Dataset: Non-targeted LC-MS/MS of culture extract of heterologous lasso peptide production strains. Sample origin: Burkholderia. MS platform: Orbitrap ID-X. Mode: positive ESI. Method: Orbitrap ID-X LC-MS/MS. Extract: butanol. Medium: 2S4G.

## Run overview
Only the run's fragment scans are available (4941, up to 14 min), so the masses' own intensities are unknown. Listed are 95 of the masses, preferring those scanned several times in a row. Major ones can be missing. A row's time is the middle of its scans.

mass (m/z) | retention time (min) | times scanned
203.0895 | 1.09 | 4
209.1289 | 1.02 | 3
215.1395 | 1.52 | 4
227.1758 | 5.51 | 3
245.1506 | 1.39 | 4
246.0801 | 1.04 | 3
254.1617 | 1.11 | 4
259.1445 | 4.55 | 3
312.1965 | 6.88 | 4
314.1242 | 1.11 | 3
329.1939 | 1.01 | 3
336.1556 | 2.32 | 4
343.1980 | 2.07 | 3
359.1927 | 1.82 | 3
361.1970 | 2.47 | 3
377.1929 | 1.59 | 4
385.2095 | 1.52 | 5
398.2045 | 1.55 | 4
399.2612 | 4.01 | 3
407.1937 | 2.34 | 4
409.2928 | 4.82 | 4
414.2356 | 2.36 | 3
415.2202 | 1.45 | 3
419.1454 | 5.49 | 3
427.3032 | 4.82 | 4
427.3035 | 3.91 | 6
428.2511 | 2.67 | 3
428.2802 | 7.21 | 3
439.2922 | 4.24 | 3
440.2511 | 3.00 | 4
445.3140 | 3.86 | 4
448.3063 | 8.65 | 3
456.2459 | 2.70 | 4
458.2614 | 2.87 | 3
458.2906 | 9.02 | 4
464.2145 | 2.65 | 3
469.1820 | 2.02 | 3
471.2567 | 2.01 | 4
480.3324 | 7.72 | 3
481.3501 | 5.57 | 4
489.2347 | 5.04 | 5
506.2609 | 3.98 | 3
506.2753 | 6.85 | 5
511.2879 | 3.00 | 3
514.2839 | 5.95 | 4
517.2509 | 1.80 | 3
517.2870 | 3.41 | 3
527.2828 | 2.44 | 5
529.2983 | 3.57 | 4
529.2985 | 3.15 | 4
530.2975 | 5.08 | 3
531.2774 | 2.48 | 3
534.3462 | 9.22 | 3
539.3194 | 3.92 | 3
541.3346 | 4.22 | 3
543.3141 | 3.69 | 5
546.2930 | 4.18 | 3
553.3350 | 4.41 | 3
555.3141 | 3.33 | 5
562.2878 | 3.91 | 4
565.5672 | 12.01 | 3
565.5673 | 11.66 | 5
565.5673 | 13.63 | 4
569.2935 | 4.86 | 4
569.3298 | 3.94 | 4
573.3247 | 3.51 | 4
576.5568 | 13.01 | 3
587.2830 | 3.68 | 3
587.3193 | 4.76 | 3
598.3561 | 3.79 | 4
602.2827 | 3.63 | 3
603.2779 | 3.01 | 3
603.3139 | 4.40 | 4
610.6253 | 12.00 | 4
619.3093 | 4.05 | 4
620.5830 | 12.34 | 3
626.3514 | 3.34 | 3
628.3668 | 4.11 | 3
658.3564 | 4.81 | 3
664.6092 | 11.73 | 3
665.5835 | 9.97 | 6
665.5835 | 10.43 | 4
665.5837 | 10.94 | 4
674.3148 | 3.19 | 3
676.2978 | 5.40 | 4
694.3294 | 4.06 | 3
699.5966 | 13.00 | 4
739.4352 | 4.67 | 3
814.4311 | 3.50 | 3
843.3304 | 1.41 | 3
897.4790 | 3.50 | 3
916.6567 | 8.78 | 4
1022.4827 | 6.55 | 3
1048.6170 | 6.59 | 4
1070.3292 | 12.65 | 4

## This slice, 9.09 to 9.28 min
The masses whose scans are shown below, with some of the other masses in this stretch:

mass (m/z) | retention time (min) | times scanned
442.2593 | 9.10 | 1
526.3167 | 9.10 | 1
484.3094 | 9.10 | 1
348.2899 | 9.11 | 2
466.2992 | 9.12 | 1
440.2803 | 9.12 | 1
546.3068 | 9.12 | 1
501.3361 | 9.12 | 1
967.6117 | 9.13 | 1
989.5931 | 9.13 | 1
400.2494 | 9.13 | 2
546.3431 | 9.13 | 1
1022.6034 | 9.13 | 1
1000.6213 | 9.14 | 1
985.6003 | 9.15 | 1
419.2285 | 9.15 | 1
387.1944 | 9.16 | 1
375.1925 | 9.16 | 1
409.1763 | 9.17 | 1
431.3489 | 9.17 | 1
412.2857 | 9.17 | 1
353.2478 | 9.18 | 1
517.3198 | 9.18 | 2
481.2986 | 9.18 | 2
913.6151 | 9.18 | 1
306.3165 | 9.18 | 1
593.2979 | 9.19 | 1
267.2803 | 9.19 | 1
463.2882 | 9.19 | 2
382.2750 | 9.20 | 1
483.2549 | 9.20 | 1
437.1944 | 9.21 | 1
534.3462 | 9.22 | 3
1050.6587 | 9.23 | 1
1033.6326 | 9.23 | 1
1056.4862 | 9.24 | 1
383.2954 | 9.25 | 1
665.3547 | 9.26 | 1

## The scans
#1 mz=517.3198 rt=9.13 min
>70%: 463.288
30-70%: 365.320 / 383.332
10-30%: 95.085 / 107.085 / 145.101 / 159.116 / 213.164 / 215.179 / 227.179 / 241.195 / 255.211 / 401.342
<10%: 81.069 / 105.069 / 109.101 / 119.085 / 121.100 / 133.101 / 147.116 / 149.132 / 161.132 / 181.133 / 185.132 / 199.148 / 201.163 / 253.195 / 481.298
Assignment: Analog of 5beta-Cholestane-3alpha,7alpha,12alpha,26-tetrol (CC(CO)CCCC(C)C1CCC2C3C(O)CC4CC(O)CCC4(C)C3CC(O)C12C); mass difference +79.9568, +O3S. 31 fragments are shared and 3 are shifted. So [M+H]+ of C27H48O7S. The formula is firmer than the structure.
Peaks:
95.085 C7H11+
105.069 C8H9+
107.085 C8H11+
109.101 C8H13+
119.085 C9H11+
121.100 C9H13+
133.101 C10H13+
145.101 C11H13+
147.116 C11H15+
149.132 C11H17+
159.116 C12H15+
161.132 C12H17+
185.132 C14H17+
199.148 C15H19+
201.163 C15H21+
213.164 C16H21+
215.179 C16H23+
227.179 C17H23+
241.195 C18H25+
253.195 C19H25+
255.211 C19H27+
463.288 C27H43O4S+
481.298 C27H45O5S+

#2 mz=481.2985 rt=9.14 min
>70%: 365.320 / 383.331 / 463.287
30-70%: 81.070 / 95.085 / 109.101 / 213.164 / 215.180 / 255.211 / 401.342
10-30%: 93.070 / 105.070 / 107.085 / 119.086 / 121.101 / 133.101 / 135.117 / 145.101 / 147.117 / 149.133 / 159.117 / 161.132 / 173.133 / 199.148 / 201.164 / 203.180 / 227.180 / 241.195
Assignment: Elutes with scan 1, and the two masses fit one molecule, C27H48O7S, as [M+H]+ there and [M+H-2H2O]+ here. That would make the ion C27H45O5S+.
Peaks:
105.070 C8H9+
107.085 C8H11+
109.101 C8H13+
119.086 C9H11+
121.101 C9H13+
133.101 C10H13+
135.117 C10H15+
145.101 C11H13+
147.117 C11H15+
149.133 C11H17+
159.117 C12H15+
161.132 C12H17+
173.133 C13H17+
199.148 C15H19+
201.164 C15H21+
213.164 C16H21+
215.180 C16H23+
227.180 C17H23+
241.195 C18H25+
255.211 C19H27+
383.331 C27H43O+
401.342 C27H45O2+
463.287 C27H43O4S+

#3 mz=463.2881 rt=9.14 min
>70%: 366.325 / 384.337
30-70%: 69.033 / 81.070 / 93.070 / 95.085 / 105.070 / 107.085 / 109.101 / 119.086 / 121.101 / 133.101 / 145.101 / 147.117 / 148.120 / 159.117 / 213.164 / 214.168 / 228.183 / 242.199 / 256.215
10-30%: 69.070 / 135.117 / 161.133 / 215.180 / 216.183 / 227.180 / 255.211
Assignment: Ion formula C27H43O4S+; adduct and structure open. Another ion of the same compound would help confirm this. Confidence 0.95.
Peaks:
69.033 C4H5O+
69.070 C5H9+
81.070 C6H9+
93.070 C7H9+
95.085 C7H11+
105.070 C8H9+
107.085 C8H11+
109.101 C8H13+
119.086 C9H11+
121.101 C9H13+
133.101 C10H13+
135.117 C10H15+
145.101 C11H13+
147.117 C11H15+
159.117 C12H15+
161.133 C12H17+
213.164 C16H21+
215.180 C16H23+
227.180 C17H23+
255.211 C19H27+

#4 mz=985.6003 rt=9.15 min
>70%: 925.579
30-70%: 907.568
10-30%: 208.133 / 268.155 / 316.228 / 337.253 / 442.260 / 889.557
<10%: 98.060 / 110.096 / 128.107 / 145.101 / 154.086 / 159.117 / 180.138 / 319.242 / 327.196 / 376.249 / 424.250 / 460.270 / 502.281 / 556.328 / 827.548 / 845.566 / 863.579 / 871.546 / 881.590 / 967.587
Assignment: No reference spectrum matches. No confident formula. Mass differences fit C2H4O2 to 925.579. Fragments with one fitting formula: 154.086 C8H12NO2+, 98.060 C5H8NO+.

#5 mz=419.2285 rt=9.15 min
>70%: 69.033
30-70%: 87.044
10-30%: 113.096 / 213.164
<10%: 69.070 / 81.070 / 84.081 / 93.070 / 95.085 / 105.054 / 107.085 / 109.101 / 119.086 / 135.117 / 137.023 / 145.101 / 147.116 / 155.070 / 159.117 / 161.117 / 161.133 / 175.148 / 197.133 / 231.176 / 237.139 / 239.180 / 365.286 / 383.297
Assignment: Best ion formula, uncertain: C21H31N4O5+. The call may need more than this one scan. Confidence 0.56.
Peaks:
69.033 C4H5O+
84.081 C5H10N+
87.044 C4H7O2+
95.085 C7H11+
109.101 C8H13+
113.096 C7H13O+
161.117 C8H17O3+
175.148 C13H19+
213.164 C16H21+
237.139 C16H17N2+
Chance of each structure for C21H30N4O5 [M+H]+:
CC(C)C1NC(=O)CNC(=O)C(Cc2ccc(O)cc2)NC(=O)C(C(C)C)NC1=O (in silico) (9%)
CC(C)C1NC(=O)C(Cc2ccc(O)cc2)NC(=O)CNC(=O)C(C(C)C)NC1=O (in silico) (4%)
not listed (87%)

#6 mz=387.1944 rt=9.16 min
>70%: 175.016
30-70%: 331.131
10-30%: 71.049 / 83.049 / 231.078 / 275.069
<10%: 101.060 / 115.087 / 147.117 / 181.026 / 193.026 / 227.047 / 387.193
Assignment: Best ion formula, uncertain: C21H27N2O5+.

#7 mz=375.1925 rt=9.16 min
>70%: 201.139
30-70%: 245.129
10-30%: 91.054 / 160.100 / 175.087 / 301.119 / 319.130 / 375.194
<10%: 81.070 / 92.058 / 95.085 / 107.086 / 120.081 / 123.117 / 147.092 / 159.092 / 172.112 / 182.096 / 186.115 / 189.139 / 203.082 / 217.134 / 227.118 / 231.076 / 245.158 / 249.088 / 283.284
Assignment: Best ion formula, uncertain: C20H27N2O5+. Confidence 0.51.
Peaks:
91.054 C7H7+
147.092 C9H11N2+
159.092 C10H11N2+
160.100 C10H12N2+•
172.112 C12H14N+
175.087 C10H11N2O+
182.096 C13H12N+
201.139 C13H17N2+
203.082 C11H11N2O2+
227.118 C14H15N2O+
245.129 C14H17N2O2+
249.088 C12H13N2O4+
301.119 C16H17N2O4+
319.130 C16H19N2O5+
375.194 C20H27N2O5+ precursor

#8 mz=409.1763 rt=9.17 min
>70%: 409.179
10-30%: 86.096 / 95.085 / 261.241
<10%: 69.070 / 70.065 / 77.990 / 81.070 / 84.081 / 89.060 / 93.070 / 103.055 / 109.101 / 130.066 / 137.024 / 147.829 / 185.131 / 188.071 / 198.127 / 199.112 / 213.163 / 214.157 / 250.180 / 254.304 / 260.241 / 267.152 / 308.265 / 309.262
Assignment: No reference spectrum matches. No confident formula. Fragments with one fitting formula: 130.066 C9H8N+, 109.101 C8H13+, 103.055 C8H7+, 95.085 C7H11+, 93.070 C7H9+, 89.060 C4H9O2+, 86.096 C5H12N+, 84.081 C5H10N+, 81.070 C6H9+, 70.065 C4H8N+, 69.070 C5H9+.

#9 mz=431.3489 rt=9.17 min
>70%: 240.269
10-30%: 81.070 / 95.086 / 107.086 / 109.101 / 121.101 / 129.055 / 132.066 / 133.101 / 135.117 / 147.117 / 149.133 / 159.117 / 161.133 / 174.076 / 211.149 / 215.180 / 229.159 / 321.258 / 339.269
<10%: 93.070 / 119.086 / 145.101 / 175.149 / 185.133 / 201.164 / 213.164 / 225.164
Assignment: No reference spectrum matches. Candidate ion formulas, none certain: C23H47N2O5+, score 0.46. Fragments with one fitting formula: 174.076 C7H12NO4+, 161.133 C12H17+, 159.117 C12H15+, 149.133 C11H17+, 147.117 C11H15+, 145.101 C11H13+, 135.117 C10H15+, 133.101 C10H13+, 132.066 C5H10NO3+, 129.055 C6H9O3+, 121.101 C9H13+, 119.086 C9H11+, 109.101 C8H13+, 107.086 C8H11+, 95.086 C7H11+, 93.070 C7H9+, 81.070 C6H9+.

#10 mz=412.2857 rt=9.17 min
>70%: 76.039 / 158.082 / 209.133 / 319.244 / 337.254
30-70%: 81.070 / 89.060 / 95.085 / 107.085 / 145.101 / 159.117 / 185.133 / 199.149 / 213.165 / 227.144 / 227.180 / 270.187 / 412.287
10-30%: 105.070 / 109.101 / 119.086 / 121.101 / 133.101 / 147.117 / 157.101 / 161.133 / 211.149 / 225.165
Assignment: Ion C26H38NO3+, likely [M+H-2H2O]+ of C26H41NO5; structure open. Confidence 0.90. Likely class: Steroids and steroid derivatives.
Peaks:
76.039 C2H6NO2+
81.070 C6H9+
95.085 C7H11+
105.070 C8H9+
107.085 C8H11+
109.101 C8H13+
119.086 C9H11+
121.101 C9H13+
133.101 C10H13+
145.101 C11H13+
147.117 C11H15+
157.101 C12H13+
158.082 C7H12NO3+
159.117 C12H15+
161.133 C12H17+
185.133 C14H17+
199.149 C15H19+
209.133 C16H17+
211.149 C16H19+
213.165 C16H21+
225.165 C17H21+
227.144 C16H19O+
227.180 C17H23+
412.287 C26H38NO3+ precursor

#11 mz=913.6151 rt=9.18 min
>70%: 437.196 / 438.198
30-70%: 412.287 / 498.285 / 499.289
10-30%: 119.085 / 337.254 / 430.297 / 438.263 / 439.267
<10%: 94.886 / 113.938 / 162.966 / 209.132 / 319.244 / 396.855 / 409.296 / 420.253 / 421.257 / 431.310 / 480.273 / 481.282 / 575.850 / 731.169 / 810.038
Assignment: [M+H]+ of C52H84N2O11; best candidate, uncertain: CC(CCC(=O)NCC(=O)OC1CCC2(C)C(C1)CC(O)C1C2CC(O)C2(C)C(C(C)CCC(=O)NCC(=O)O)CCC12)C1CCC2C3C(O)CC4CC(O)CCC4(C)C3CC(O)C12C. This scan alone may not settle the call. Confidence 0.60.
Peaks:
119.085 C9H11+
209.132 C16H17+
337.254 C24H33O+
409.296 C24H41O5+
412.287 C29H36N2+•
420.253 C27H34NO3+
430.297 C29H38N2O+•
431.310 C22H43N2O6+
437.196 C26H29O6+
438.198 C18H32NO11+
438.263 C27H36NO4+
439.267 C19H39N2O9+
481.282 C26H41O8+
498.285 C29H40NO6+
499.289 C26H43O9+
Chance of each structure for C52H84N2O11 [M+H]+:
CC(CCC(=O)NCC(=O)OC1CCC2(C)C(C1)CC(O)C1C2CC(O)C2(C)C(C(C)CCC(=O)NCC(=O)O)CCC12)C1CCC2C3C(O)CC4CC(O)CCC4(C)C3CC(O)C12C (60%)
not listed (40%)

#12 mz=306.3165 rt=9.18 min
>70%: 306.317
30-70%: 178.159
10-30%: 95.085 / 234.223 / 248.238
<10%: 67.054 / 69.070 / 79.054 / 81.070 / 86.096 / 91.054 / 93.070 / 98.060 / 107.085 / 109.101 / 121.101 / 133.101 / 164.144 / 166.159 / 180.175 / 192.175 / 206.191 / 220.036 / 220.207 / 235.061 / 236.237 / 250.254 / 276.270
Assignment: Best ion formula, uncertain: C21H40N+. Confidence 0.78.
Peaks:
67.054 C5H7+
69.070 C5H9+
79.054 C6H7+
81.070 C6H9+
86.096 C5H12N+
91.054 C7H7+
93.070 C7H9+
95.085 C7H11+
107.085 C8H11+
109.101 C8H13+
121.101 C9H13+
133.101 C10H13+
164.144 C11H18N+
166.159 C11H20N+
178.159 C12H20N+
180.175 C12H22N+
192.175 C13H22N+
206.191 C14H24N+
234.223 C16H28N+
236.237 C16H30N+
248.238 C17H30N+
250.254 C17H32N+
276.270 C19H34N+
306.317 C21H40N+ precursor

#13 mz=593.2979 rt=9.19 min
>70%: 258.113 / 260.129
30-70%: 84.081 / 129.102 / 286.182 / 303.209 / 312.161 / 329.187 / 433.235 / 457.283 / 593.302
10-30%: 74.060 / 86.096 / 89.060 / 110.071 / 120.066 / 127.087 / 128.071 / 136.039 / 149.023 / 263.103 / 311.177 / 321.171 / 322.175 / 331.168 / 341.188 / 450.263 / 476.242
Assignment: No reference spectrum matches. No confident formula. Fragments with one fitting formula: 129.102 C6H13N2O+, 128.071 C6H10NO2+, 127.087 C6H11N2O+, 120.066 C4H10NO3+, 110.071 C5H8N3+, 89.060 C4H9O2+, 86.096 C5H12N+, 84.081 C5H10N+, 74.060 C3H8NO+.

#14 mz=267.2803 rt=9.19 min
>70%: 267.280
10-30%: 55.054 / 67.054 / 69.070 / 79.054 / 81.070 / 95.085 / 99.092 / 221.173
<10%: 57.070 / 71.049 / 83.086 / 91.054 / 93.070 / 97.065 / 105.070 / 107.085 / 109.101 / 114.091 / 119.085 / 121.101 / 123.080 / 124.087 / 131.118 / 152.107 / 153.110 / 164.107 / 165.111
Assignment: Best ion formula, uncertain: C17H35N2+. The call may need more than this one scan. Confidence 0.52.
Peaks:
55.054 C4H7+
57.070 C4H9+
67.054 C5H7+
69.070 C5H9+
79.054 C6H7+
81.070 C6H9+
83.086 C6H11+
91.054 C7H7+
93.070 C7H9+
95.085 C7H11+
99.092 C5H11N2+
105.070 C8H9+
107.085 C8H11+
109.101 C8H13+
119.085 C9H11+
121.101 C9H13+
267.280 C17H35N2+ precursor

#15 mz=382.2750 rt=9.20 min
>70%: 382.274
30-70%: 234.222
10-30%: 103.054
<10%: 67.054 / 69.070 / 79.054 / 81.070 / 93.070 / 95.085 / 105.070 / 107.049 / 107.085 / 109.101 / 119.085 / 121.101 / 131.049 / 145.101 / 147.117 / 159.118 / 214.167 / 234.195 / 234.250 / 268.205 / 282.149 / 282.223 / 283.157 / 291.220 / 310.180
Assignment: Ion formula C25H36NO2+; adduct and structure open. Confidence 0.99.
Peaks:
69.070 C5H9+
79.054 C6H7+
81.070 C6H9+
93.070 C7H9+
95.085 C7H11+
103.054 C8H7+
105.070 C8H9+
107.049 C7H7O+
107.085 C8H11+
131.049 C9H7O+
147.117 C11H15+
234.222 C16H28N+
282.149 C18H20NO2+
310.180 C20H24NO2+
382.274 C25H36NO2+ precursor

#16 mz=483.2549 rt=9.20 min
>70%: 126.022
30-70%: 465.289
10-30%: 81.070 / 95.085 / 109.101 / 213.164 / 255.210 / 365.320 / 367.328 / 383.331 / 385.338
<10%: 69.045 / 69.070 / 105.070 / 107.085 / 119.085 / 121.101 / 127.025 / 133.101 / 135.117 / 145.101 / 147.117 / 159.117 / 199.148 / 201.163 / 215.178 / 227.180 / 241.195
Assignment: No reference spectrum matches. No confident formula. Fragments with one fitting formula: 159.117 C12H15+, 147.117 C11H15+, 145.101 C11H13+, 135.117 C10H15+, 133.101 C10H13+, 121.101 C9H13+, 119.085 C9H11+, 109.101 C8H13+, 107.085 C8H11+, 105.070 C8H9+, 95.085 C7H11+, 81.070 C6H9+, 69.070 C5H9+, 69.045 C3H5N2+.

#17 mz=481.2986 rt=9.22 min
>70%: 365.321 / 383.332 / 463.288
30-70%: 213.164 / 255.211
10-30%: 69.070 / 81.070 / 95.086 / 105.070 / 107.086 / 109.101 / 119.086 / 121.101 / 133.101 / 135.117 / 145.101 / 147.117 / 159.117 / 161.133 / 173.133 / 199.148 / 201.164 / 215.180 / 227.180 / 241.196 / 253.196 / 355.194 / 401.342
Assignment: Elutes with scan 1, and together they fit one molecule, C27H48O7S, as [M+H]+ there and [M+H-2H2O]+ here. So this ion is probably C27H45O5S+.
Peaks:
105.070 C8H9+
107.086 C8H11+
109.101 C8H13+
119.086 C9H11+
121.101 C9H13+
133.101 C10H13+
135.117 C10H15+
145.101 C11H13+
147.117 C11H15+
159.117 C12H15+
161.133 C12H17+
173.133 C13H17+
199.148 C15H19+
201.164 C15H21+
213.164 C16H21+
215.180 C16H23+
227.180 C17H23+
241.196 C18H25+
253.196 C19H25+
255.211 C19H27+
383.332 C27H43O+
401.342 C27H45O2+
463.288 C27H43O4S+

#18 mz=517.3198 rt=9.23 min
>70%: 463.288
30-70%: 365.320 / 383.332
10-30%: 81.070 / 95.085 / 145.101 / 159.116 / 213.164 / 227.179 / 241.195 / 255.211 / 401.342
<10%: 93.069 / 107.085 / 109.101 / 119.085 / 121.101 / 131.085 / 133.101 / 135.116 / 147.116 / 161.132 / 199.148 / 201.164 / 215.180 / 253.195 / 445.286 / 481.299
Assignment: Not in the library, but it fragments like 5beta-Cholestane-3alpha,7alpha,12alpha,26-tetrol (CC(CO)CCCC(C)C1CCC2C3C(O)CC4CC(O)CCC4(C)C3CC(O)C12C) offset by +79.9568 = +O3S. 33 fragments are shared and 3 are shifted. Formula C27H48O7S, [M+H]+. The scaffold is a hypothesis.
Peaks:
95.085 C7H11+
107.085 C8H11+
109.101 C8H13+
119.085 C9H11+
121.101 C9H13+
131.085 C10H11+
133.101 C10H13+
135.116 C10H15+
145.101 C11H13+
147.116 C11H15+
159.116 C12H15+
161.132 C12H17+
199.148 C15H19+
201.164 C15H21+
213.164 C16H21+
215.180 C16H23+
227.179 C17H23+
241.195 C18H25+
253.195 C19H25+
255.211 C19H27+
463.288 C27H43O4S+
481.299 C27H45O5S+

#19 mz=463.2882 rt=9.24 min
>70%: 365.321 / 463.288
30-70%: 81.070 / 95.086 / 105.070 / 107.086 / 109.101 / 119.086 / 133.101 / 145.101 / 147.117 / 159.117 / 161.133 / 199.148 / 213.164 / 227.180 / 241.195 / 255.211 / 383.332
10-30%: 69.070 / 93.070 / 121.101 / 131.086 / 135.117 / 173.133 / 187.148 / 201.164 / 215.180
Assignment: Ion C27H43O4S+, likely [M+H-2H2O]+ of C27H46O6S; structure open. Confidence 0.90. Likely class: Steroids and steroid derivatives.
Peaks:
69.070 C5H9+
81.070 C6H9+
93.070 C7H9+
95.086 C7H11+
105.070 C8H9+
107.086 C8H11+
109.101 C8H13+
119.086 C9H11+
121.101 C9H13+
131.086 C10H11+
133.101 C10H13+
135.117 C10H15+
145.101 C11H13+
147.117 C11H15+
159.117 C12H15+
161.133 C12H17+
173.133 C13H17+
187.148 C14H19+
199.148 C15H19+
201.164 C15H21+
213.164 C16H21+
215.180 C16H23+
227.180 C17H23+
241.195 C18H25+
255.211 C19H27+
365.321 C27H41+
383.332 C27H43O+
463.288 C27H43O4S+ precursor

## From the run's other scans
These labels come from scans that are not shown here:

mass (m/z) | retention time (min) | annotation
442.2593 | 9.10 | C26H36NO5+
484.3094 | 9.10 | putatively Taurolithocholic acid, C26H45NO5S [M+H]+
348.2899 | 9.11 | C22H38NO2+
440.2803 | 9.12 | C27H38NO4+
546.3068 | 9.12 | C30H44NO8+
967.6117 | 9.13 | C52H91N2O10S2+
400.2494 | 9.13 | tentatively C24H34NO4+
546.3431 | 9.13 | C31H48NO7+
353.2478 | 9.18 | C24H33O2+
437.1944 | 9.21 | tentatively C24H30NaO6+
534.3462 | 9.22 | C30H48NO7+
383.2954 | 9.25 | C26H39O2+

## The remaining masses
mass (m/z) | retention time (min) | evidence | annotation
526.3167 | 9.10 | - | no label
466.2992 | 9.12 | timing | probably [M+H-H2O]+ of the molecule that gives 484.3094 (putatively Taurolithocholic acid)
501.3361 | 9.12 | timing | probably [M+NH4]+ of the molecule that gives 484.3094 (putatively Taurolithocholic acid)
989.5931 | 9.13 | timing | probably [2M+Na]+ of the molecule that gives 484.3094 (putatively Taurolithocholic acid)
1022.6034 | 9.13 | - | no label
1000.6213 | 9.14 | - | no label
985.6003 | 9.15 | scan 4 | no label
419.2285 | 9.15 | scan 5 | tentatively C21H31N4O5+
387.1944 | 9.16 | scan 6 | tentatively C21H27N2O5+
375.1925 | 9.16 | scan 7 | tentatively C20H27N2O5+
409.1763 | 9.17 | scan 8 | no label
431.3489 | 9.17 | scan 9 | no label
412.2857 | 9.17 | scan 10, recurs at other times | probably C26H41NO5 [M+H-2H2O]+ (perhaps background, or a peak's tail)
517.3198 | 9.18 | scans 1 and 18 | probably C27H48O7S [M+H]+
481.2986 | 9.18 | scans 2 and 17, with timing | probably [M+H-2H2O]+ of the molecule that gives 517.3198 (C27H48O7S)
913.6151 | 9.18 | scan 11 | tentatively CC(CCC(=O)NCC(=O)OC1CCC2(C)C(C1)CC(O)C1C2CC(O)C2(C)C(C(C)CCC(=O)NCC(=O)O)CCC12)C1CCC2C3C(O)CC4CC(O)CCC4(C)C3CC(O)C12C, C52H84N2O11 [M+H]+
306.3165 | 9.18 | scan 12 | tentatively C21H40N+
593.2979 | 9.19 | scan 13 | no label
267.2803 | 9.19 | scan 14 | tentatively C17H35N2+
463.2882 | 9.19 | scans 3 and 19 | probably C27H46O6S [M+H-2H2O]+
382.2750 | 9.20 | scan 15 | C25H36NO2+
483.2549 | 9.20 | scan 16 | no label
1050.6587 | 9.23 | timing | probably [2M+NH4]+ of the molecule that gives 517.3198 (C27H48O7S)
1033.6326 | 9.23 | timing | probably [2M+H]+ of the molecule that gives 517.3198 (C27H48O7S)
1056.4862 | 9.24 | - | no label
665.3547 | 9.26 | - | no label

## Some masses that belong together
- At 9.10 min, 4 masses probably come from one molecule, putatively Taurolithocholic acid (C26H45NO5S): 484.3094 [M+H]+, 501.3361 [M+NH4]+, 466.2992 [M+H-H2O]+ and 989.5931 [2M+Na]+.
- At 9.18 min, 4 masses probably come from one molecule, C27H48O7S: 517.3198 [M+H]+, 481.2986 [M+H-2H2O]+, 1033.6326 [2M+H]+ and 1050.6587 [2M+NH4]+.